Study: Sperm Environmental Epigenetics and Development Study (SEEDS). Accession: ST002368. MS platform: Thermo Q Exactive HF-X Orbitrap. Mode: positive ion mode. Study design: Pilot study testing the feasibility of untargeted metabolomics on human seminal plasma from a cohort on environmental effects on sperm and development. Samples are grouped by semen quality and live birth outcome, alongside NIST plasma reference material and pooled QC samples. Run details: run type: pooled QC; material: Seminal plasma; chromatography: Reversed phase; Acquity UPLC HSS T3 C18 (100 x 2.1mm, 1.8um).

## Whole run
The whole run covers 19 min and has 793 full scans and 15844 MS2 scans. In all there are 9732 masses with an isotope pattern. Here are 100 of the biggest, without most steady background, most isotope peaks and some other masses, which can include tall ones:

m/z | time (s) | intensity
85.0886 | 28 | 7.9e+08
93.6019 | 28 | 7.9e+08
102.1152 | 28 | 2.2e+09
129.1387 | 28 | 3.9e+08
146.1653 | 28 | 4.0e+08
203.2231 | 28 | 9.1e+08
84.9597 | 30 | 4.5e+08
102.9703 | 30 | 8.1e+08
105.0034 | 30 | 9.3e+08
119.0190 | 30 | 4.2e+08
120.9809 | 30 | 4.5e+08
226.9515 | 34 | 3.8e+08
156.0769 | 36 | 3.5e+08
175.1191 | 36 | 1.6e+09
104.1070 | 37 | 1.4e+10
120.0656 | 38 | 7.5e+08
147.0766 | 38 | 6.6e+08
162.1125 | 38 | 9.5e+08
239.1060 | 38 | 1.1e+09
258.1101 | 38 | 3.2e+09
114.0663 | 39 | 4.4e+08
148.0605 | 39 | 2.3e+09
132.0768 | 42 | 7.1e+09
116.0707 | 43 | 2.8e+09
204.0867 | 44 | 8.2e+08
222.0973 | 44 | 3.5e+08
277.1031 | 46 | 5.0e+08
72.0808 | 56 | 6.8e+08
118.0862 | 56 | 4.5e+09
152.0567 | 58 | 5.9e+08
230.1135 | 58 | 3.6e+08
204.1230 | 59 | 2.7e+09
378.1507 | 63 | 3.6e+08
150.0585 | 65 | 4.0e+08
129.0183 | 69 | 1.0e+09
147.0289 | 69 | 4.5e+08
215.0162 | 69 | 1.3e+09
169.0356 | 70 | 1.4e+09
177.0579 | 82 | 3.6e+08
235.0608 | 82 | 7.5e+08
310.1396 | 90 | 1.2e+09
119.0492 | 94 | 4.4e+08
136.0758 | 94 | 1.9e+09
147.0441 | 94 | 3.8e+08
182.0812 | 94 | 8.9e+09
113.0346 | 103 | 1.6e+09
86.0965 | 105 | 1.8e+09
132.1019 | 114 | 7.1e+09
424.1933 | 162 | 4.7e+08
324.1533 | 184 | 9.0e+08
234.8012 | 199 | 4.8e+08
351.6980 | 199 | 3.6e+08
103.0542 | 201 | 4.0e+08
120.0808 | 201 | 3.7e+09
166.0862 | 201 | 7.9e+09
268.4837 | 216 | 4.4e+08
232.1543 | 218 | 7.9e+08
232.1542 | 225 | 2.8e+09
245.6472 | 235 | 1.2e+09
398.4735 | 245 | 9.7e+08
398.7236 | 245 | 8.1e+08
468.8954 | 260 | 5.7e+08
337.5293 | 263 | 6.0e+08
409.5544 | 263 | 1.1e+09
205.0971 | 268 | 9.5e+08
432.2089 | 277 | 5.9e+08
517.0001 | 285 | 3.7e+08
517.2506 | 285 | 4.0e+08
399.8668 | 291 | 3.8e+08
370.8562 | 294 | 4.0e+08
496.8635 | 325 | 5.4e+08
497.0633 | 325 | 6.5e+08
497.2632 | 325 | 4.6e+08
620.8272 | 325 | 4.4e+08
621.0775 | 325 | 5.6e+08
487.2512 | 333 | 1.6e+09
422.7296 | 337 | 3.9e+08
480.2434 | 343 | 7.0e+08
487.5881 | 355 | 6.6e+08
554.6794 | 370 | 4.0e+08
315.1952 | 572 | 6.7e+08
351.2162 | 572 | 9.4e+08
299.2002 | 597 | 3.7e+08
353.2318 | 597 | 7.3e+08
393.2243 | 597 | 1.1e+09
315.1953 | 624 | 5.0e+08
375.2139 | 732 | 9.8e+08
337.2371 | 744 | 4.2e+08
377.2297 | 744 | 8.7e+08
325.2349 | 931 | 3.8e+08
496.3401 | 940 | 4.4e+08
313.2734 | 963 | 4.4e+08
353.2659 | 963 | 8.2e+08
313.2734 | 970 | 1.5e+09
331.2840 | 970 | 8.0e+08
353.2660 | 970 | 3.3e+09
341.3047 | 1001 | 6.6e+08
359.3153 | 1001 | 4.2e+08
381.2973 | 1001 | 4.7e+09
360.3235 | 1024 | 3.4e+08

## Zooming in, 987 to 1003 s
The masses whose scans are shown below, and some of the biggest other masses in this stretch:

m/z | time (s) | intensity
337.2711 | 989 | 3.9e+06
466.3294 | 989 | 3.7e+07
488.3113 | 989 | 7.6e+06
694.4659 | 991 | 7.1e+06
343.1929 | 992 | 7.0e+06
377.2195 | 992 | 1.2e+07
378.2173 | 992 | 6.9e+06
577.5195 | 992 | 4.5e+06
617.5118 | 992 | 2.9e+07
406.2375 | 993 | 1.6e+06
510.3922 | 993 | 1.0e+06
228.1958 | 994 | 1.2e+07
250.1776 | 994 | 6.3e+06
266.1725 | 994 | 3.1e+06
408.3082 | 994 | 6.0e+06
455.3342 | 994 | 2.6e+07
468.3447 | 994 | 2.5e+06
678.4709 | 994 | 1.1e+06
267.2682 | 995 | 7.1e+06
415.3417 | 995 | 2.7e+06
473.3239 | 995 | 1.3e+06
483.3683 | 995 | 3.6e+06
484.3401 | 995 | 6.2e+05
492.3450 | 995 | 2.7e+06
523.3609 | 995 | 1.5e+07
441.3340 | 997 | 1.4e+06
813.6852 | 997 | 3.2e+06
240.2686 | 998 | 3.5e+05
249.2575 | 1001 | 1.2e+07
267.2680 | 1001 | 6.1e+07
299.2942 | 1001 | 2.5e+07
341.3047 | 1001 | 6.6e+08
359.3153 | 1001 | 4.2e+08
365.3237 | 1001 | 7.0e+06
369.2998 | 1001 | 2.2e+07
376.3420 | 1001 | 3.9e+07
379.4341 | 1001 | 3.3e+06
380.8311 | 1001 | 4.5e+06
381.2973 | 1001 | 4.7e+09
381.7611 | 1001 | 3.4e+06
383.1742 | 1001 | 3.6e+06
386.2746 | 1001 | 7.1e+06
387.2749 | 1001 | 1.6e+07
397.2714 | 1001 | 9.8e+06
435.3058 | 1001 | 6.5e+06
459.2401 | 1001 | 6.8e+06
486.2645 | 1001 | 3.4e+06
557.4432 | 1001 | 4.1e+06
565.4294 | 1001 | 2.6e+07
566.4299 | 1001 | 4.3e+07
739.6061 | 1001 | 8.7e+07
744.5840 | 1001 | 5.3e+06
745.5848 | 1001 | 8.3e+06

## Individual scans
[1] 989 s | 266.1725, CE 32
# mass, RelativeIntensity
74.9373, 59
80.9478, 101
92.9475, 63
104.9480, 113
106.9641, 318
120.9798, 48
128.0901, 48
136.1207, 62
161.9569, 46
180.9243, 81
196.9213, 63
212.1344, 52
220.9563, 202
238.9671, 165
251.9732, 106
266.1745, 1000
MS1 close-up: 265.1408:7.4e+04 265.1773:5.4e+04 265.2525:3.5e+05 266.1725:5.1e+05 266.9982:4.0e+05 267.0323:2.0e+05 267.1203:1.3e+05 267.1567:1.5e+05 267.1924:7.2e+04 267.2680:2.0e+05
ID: Tentative composition C13H25NNaO3+. Another ion of the same compound would help confirm this.

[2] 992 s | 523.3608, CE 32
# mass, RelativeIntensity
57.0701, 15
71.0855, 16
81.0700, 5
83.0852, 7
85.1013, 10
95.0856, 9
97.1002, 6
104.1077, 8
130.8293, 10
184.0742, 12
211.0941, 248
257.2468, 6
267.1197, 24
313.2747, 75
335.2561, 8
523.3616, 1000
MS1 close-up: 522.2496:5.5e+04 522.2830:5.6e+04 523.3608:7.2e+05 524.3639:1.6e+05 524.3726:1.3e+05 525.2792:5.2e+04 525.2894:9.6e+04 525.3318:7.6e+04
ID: Tentative composition C28H52NaO7+.
Fragment ions:
- m/z 523.3616 precursor
- m/z 313.2747 C19H37O3+
- m/z 267.1197 C12H20NaO5+
- m/z 211.0941 C9H16NaO4+
- m/z 71.0855 C5H11+
- m/z 57.0701 C4H9+

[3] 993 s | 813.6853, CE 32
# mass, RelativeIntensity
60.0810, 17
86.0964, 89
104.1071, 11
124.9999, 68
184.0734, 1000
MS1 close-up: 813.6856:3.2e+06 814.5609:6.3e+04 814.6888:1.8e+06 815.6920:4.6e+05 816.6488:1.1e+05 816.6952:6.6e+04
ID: Level 3: SM 42:2;O2 | C47H93N2O6P | [M+H]+. Only the total of carbons and double bonds is known.
Fragment ions:
- m/z 184.0734 C5H15NO4P+
- m/z 124.9999 C2H6O4P+
- m/z 86.0964 C5H12N+

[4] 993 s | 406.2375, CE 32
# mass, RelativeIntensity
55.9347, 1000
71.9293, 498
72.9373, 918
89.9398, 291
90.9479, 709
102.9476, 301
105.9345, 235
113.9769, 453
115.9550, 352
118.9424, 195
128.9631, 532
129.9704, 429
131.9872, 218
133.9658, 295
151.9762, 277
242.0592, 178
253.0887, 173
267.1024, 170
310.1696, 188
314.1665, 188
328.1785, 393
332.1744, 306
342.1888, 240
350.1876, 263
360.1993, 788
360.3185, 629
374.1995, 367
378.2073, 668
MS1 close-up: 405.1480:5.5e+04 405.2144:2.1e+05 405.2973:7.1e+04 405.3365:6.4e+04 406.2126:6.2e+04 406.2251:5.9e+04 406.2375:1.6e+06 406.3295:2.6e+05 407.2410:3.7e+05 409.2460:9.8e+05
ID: Likely iron adduct ion: FeC18H39N4ONa+.

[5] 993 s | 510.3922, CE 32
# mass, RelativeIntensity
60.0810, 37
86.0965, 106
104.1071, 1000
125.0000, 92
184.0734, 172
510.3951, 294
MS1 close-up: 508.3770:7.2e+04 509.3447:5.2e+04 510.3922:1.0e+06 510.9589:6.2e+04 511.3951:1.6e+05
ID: LPC O-18:0, C26H56NO6P, [M+H]+ (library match). The spectrum gives chain length, not branching or attachment site. Compound class: ether lysophosphatidylcholine.
Fragment ions:
- m/z 510.3951 precursor
- m/z 184.0734 C5H15NO4P+
- m/z 125.0000 C2H6O4P+
- m/z 104.1071 C5H14NO+
- m/z 86.0965 C5H12N+
- m/z 60.0810 C3H10N+

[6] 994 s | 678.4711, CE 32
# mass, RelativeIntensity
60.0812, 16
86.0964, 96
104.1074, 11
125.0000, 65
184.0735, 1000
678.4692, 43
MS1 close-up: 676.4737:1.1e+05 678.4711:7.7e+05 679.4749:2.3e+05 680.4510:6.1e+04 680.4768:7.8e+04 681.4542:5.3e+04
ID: Composition C35H69NO9P+; not identified further. Class: Glycerophospholipids.
Fragment ions:
- m/z 678.4692 precursor
- m/z 184.0735 C5H15NO4P+
- m/z 125.0000 C2H6O4P+
- m/z 86.0964 C5H12N+

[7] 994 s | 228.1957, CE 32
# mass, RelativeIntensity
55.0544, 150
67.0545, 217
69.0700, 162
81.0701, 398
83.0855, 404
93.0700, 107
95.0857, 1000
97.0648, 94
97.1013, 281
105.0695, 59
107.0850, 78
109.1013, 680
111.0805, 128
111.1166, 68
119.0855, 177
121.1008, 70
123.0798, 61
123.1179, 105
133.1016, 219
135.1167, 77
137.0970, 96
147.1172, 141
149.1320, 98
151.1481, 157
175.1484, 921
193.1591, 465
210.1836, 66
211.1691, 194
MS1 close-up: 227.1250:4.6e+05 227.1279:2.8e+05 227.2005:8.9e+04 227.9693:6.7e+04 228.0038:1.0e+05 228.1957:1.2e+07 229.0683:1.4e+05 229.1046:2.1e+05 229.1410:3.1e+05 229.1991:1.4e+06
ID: Composition C13H26NO2+; not identified further. Class: Fatty Acyls.
Fragment ions:
- m/z 211.1691 C13H23O2+
- m/z 193.1591 C13H21O+
- m/z 175.1484 C13H19+
- m/z 151.1481 C11H19+
- m/z 149.1320 C11H17+
- m/z 147.1172 C11H15+
- m/z 135.1167 C10H15+
- m/z 133.1016 C10H13+
- m/z 123.1179 C9H15+
- m/z 123.0798 C8H11O+
- m/z 121.1008 C9H13+
- m/z 119.0855 C9H11+
- m/z 111.1166 C8H15+
- m/z 111.0805 C7H11O+
- m/z 109.1013 C8H13+
- m/z 107.0850 C8H11+
- m/z 105.0695 C8H9+
- m/z 97.1013 C7H13+
- m/z 97.0648 C6H9O+
- m/z 95.0857 C7H11+
- m/z 93.0700 C7H9+
- m/z 83.0855 C6H11+
- m/z 81.0701 C6H9+
- m/z 69.0700 C5H9+
- m/z 67.0545 C5H7+
- m/z 55.0544 C4H7+

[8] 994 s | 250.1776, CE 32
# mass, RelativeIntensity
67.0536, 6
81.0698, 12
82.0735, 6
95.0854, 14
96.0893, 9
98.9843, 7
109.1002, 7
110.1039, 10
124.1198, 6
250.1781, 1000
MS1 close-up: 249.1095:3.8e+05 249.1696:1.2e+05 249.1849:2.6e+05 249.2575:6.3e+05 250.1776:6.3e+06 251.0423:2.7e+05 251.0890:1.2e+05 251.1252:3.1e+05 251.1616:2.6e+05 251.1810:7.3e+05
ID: Composition C13H25NNaO2+; not identified further. Another ion of the same compound would help confirm this.

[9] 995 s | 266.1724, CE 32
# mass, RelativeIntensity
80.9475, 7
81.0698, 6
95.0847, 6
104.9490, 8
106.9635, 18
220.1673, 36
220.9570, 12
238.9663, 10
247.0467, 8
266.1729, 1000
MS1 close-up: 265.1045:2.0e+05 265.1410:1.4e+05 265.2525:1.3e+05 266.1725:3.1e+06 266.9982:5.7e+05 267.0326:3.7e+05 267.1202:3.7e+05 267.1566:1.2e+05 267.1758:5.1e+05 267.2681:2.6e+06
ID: Composition C13H25NNaO3+; not identified further. Another ion of the same compound would help confirm this.

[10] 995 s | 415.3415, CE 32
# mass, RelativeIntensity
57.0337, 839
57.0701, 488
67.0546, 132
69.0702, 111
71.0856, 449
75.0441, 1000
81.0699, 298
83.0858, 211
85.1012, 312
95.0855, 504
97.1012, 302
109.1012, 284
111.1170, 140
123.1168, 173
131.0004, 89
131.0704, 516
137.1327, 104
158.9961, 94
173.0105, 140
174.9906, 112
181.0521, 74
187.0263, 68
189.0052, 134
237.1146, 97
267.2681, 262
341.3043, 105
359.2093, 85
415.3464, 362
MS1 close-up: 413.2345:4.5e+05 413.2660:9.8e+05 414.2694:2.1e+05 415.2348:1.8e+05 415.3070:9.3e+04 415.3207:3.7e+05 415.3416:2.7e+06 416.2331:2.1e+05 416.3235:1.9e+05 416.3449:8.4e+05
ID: Tentative composition C24H47O5+.
Fragment ions:
- m/z 415.3464 precursor
- m/z 341.3043 C21H41O3+
- m/z 267.2681 C18H35O+
- m/z 137.1327 C10H17+
- m/z 131.0704 C6H11O3+
- m/z 123.1168 C9H15+
- m/z 111.1170 C8H15+
- m/z 109.1012 C8H13+
- m/z 97.1012 C7H13+
- m/z 95.0855 C7H11+
- m/z 85.1012 C6H13+
- m/z 83.0858 C6H11+
- m/z 81.0699 C6H9+
- m/z 75.0441 C3H7O2+
- m/z 71.0856 C5H11+
- m/z 69.0702 C5H9+
- m/z 67.0546 C5H7+
- m/z 57.0701 C4H9+
- m/z 57.0337 C3H5O+

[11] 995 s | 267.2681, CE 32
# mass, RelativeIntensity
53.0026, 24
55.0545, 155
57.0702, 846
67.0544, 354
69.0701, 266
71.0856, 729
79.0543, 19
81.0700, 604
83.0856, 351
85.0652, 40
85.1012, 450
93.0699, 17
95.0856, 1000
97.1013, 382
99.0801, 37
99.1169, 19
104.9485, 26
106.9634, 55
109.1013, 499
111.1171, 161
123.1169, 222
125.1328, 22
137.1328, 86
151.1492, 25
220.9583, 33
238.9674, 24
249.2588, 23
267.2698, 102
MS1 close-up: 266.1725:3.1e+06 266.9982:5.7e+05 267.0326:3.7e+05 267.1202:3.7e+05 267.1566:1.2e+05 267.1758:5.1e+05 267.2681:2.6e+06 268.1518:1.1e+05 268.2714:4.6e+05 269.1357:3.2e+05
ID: Composition C18H35O+; not identified further. Class: Fatty Acyls.
Fragment ions:
- m/z 267.2698 precursor
- m/z 137.1328 C10H17+
- m/z 123.1169 C9H15+
- m/z 111.1171 C8H15+
- m/z 109.1013 C8H13+
- m/z 97.1013 C7H13+
- m/z 95.0856 C7H11+
- m/z 85.1012 C6H13+
- m/z 83.0856 C6H11+
- m/z 81.0700 C6H9+
- m/z 71.0856 C5H11+
- m/z 69.0701 C5H9+
- m/z 67.0544 C5H7+
- m/z 57.0702 C4H9+
- m/z 55.0545 C4H7+

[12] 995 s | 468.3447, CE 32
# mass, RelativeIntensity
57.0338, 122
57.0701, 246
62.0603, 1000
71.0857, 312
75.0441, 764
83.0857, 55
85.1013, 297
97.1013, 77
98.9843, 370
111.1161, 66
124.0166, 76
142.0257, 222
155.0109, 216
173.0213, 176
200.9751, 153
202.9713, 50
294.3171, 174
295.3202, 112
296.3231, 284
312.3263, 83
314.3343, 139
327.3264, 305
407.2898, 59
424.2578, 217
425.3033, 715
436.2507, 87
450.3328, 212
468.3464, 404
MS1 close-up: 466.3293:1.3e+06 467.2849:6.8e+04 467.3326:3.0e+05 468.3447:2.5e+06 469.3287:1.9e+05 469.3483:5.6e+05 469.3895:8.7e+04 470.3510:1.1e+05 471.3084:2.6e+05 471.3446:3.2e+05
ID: A weak lead: LPE O-18:0, C23H50NO6P, [M+H]+.
Fragment ions:
- m/z 468.3464 precursor
- m/z 425.3033 C21H46O6P+
- m/z 327.3264 C21H43O2+
- m/z 312.3263 C20H42NO+
- m/z 173.0213 C3H10O6P+
- m/z 155.0109 C3H8O5P+
- m/z 142.0257 C2H9NO4P+
- m/z 124.0166 C2H7NO3P+
- m/z 111.1161 C8H15+
- m/z 98.9843 H4O4P+
- m/z 97.1013 C7H13+
- m/z 85.1013 C6H13+
- m/z 83.0857 C6H11+
- m/z 75.0441 C3H7O2+
- m/z 71.0857 C5H11+
- m/z 62.0603 C2H8NO+
- m/z 57.0701 C4H9+
- m/z 57.0338 C3H5O+

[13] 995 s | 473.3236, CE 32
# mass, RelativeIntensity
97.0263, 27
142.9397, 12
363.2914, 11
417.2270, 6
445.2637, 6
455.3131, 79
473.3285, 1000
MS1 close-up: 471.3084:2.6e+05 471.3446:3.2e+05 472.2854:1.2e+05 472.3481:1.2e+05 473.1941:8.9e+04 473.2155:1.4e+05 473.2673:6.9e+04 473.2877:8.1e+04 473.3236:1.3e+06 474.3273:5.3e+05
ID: Candidate ion formulas, none certain: C27H46NaO5+ 0.19. Precursor loses H2O to 455.3131.

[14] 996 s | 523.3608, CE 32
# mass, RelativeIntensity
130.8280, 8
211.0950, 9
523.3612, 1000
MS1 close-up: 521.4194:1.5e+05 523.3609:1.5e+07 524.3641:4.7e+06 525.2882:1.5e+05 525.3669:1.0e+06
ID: Tentative composition C28H52NaO7+.
Fragment ions:
- m/z 523.3612 precursor
- m/z 211.0950 C9H16NaO4+

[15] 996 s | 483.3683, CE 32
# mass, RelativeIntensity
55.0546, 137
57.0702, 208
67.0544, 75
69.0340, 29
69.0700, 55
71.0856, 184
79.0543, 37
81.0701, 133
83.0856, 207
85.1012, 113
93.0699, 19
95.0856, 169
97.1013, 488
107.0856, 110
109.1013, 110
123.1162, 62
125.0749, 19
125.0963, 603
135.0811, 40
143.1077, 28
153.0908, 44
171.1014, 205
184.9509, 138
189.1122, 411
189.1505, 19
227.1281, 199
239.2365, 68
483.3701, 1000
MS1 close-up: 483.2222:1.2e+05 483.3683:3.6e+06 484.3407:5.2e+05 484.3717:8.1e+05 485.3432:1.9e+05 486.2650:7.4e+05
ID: Precursor ion composition C28H51O6+; no structure assigned.
Fragment ions:
- m/z 483.3701 precursor
- m/z 239.2365 C16H31O+
- m/z 227.1281 C12H19O4+
- m/z 189.1122 C9H17O4+
- m/z 171.1014 C9H15O3+
- m/z 153.0908 C9H13O2+
- m/z 143.1077 C8H15O2+
- m/z 135.0811 C9H11O+
- m/z 125.0963 C8H13O+
- m/z 123.1162 C9H15+
- m/z 109.1013 C8H13+
- m/z 107.0856 C8H11+
- m/z 97.1013 C7H13+
- m/z 95.0856 C7H11+
- m/z 85.1012 C6H13+
- m/z 83.0856 C6H11+
- m/z 81.0701 C6H9+
- m/z 79.0543 C6H7+
- m/z 71.0856 C5H11+
- m/z 69.0700 C5H9+
- m/z 69.0340 C4H5O+
- m/z 67.0544 C5H7+
- m/z 57.0702 C4H9+
- m/z 55.0546 C4H7+

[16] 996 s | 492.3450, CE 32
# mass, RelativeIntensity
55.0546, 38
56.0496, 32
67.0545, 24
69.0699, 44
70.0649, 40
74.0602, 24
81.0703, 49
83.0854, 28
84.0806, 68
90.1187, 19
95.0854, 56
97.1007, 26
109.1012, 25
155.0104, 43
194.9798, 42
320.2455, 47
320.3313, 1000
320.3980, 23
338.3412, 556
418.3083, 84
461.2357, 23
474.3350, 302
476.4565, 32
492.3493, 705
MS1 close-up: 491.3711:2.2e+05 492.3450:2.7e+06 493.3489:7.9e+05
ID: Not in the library, but it fragments like LPE O-16:1 offset by +54.0470 = +C4H6. Formula C25H50NO6P, [M+H]+. The link is tentative.
Fragment ions:
- m/z 492.3493 precursor
- m/z 474.3350 C25H49NO5P+
- m/z 418.3083 C22H45NO4P+
- m/z 338.3412 C22H44NO+
- m/z 320.3313 C22H42N+
- m/z 155.0104 C3H8O5P+
- m/z 97.1007 C7H13+
- m/z 95.0854 C7H11+
- m/z 84.0806 C5H10N+
- m/z 83.0854 C6H11+
- m/z 81.0703 C6H9+

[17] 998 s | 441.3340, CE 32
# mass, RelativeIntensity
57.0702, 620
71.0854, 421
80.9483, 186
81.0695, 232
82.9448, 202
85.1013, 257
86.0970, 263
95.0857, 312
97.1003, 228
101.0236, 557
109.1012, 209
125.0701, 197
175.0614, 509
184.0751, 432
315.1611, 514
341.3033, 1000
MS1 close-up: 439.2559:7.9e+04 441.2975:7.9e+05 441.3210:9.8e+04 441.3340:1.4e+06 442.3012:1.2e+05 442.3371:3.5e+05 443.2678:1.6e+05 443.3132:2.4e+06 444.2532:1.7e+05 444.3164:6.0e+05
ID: By mass alone: 109.1012 C8H13+, 101.0236 C4H5O3+, 95.0857 C7H11+, 86.0970 C5H12N+, 85.1013 C6H13+, 81.0695 C6H9+, 71.0854 C5H11+, 57.0702 C4H9+.

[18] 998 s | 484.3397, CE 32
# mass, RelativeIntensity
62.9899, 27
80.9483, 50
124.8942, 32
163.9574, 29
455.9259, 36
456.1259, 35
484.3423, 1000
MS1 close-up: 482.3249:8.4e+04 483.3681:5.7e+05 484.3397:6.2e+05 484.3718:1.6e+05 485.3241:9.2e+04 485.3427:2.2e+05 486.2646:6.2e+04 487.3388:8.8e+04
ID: Tentative composition C23H51NO7P+. Another ion of the same compound would help confirm this.

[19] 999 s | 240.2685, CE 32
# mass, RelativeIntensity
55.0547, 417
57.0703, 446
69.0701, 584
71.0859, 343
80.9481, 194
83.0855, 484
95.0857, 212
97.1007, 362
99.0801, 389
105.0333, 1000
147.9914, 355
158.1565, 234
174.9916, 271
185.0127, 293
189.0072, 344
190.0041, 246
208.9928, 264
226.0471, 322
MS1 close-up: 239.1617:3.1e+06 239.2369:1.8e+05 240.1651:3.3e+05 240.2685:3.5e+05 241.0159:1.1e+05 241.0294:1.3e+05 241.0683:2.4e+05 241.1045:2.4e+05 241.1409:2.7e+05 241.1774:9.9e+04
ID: By mass alone: 97.1007 C7H13+, 83.0855 C6H11+, 71.0859 C5H11+, 69.0701 C5H9+, 57.0703 C4H9+, 55.0547 C4H7+. The spectrum may be mixed.

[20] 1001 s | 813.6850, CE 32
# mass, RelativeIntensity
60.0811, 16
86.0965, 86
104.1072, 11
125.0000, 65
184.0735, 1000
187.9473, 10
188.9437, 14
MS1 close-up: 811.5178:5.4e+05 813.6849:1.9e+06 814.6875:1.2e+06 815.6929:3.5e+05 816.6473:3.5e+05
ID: SM 42:2;O2, C47H93N2O6P, [M+H]+; sphingomyelin by its class-specific fragments. Sum composition; the individual chains are not resolved.
Fragment ions:
- m/z 184.0735 C5H15NO4P+
- m/z 125.0000 C2H6O4P+
- m/z 86.0965 C5H12N+

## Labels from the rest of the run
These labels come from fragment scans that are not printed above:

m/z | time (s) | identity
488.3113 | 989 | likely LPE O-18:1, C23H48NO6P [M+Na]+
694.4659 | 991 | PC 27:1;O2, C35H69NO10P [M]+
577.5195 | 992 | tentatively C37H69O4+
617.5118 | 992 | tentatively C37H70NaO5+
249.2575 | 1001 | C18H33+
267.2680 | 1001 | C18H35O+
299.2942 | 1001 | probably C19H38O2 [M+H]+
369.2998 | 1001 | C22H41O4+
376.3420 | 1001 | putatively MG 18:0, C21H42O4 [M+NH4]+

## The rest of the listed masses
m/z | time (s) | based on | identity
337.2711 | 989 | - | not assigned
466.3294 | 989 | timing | probably [M+H]+ of the molecule that gives 488.3113 (likely LPE O-18:1)
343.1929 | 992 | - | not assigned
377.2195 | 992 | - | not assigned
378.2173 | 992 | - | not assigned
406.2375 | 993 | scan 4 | probably an iron adduct ion
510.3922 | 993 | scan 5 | putatively LPC O-18:0, C26H56NO6P [M+H]+
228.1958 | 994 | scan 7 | C13H26NO2+
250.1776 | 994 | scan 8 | probably C13H25NNaO2+
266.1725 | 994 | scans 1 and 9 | tentatively C13H25NNaO3+
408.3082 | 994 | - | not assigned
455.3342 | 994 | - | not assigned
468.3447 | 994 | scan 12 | tentatively LPE O-18:0, C23H50NO6P [M+H]+
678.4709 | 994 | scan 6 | C35H69NO9P+
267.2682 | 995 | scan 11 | C18H35O+
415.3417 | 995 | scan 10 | tentatively C24H47O5+
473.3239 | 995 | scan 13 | not assigned
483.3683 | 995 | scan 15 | C28H51O6+
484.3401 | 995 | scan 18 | tentatively C23H51NO7P+
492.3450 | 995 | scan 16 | probably C25H50NO6P [M+H]+
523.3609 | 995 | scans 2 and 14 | tentatively C28H52NaO7+
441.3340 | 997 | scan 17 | not assigned
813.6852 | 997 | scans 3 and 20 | SM 42:2;O2, C47H93N2O6P [M+H]+
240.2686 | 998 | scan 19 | not assigned
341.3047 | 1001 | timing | probably [M+H-H2O]+ of the molecule that gives 376.3420 (putatively MG 18:0)
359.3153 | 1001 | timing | probably [M+H]+ of the molecule that gives 376.3420 (putatively MG 18:0)
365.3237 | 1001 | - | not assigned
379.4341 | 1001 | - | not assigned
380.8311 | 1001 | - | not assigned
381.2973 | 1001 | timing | probably [M+Na]+ of the molecule that gives 376.3420 (putatively MG 18:0)
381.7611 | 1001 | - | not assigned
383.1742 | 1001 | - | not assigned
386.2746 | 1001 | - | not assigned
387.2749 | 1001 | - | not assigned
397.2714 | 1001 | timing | probably [M+K]+ of the molecule that gives 376.3420 (putatively MG 18:0)
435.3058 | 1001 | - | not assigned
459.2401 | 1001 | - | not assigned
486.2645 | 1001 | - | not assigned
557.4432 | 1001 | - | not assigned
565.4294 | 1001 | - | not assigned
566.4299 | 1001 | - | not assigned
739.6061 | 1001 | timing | probably [2M+Na]+ of the molecule that gives 376.3420 (putatively MG 18:0)
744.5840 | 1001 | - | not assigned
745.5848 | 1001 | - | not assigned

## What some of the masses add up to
- At 989 s, 2 masses probably come from one molecule, likely LPE O-18:1 (C23H48NO6P): 488.3113 [M+Na]+ and 466.3294 [M+H]+.
- At 1001 s, 6 masses probably come from one molecule, putatively MG 18:0 (C21H42O4): 376.3420 [M+NH4]+, 359.3153 [M+H]+, 381.2973 [M+Na]+, 397.2714 [M+K]+, 341.3047 [M+H-H2O]+ and 739.6061 [2M+Na]+.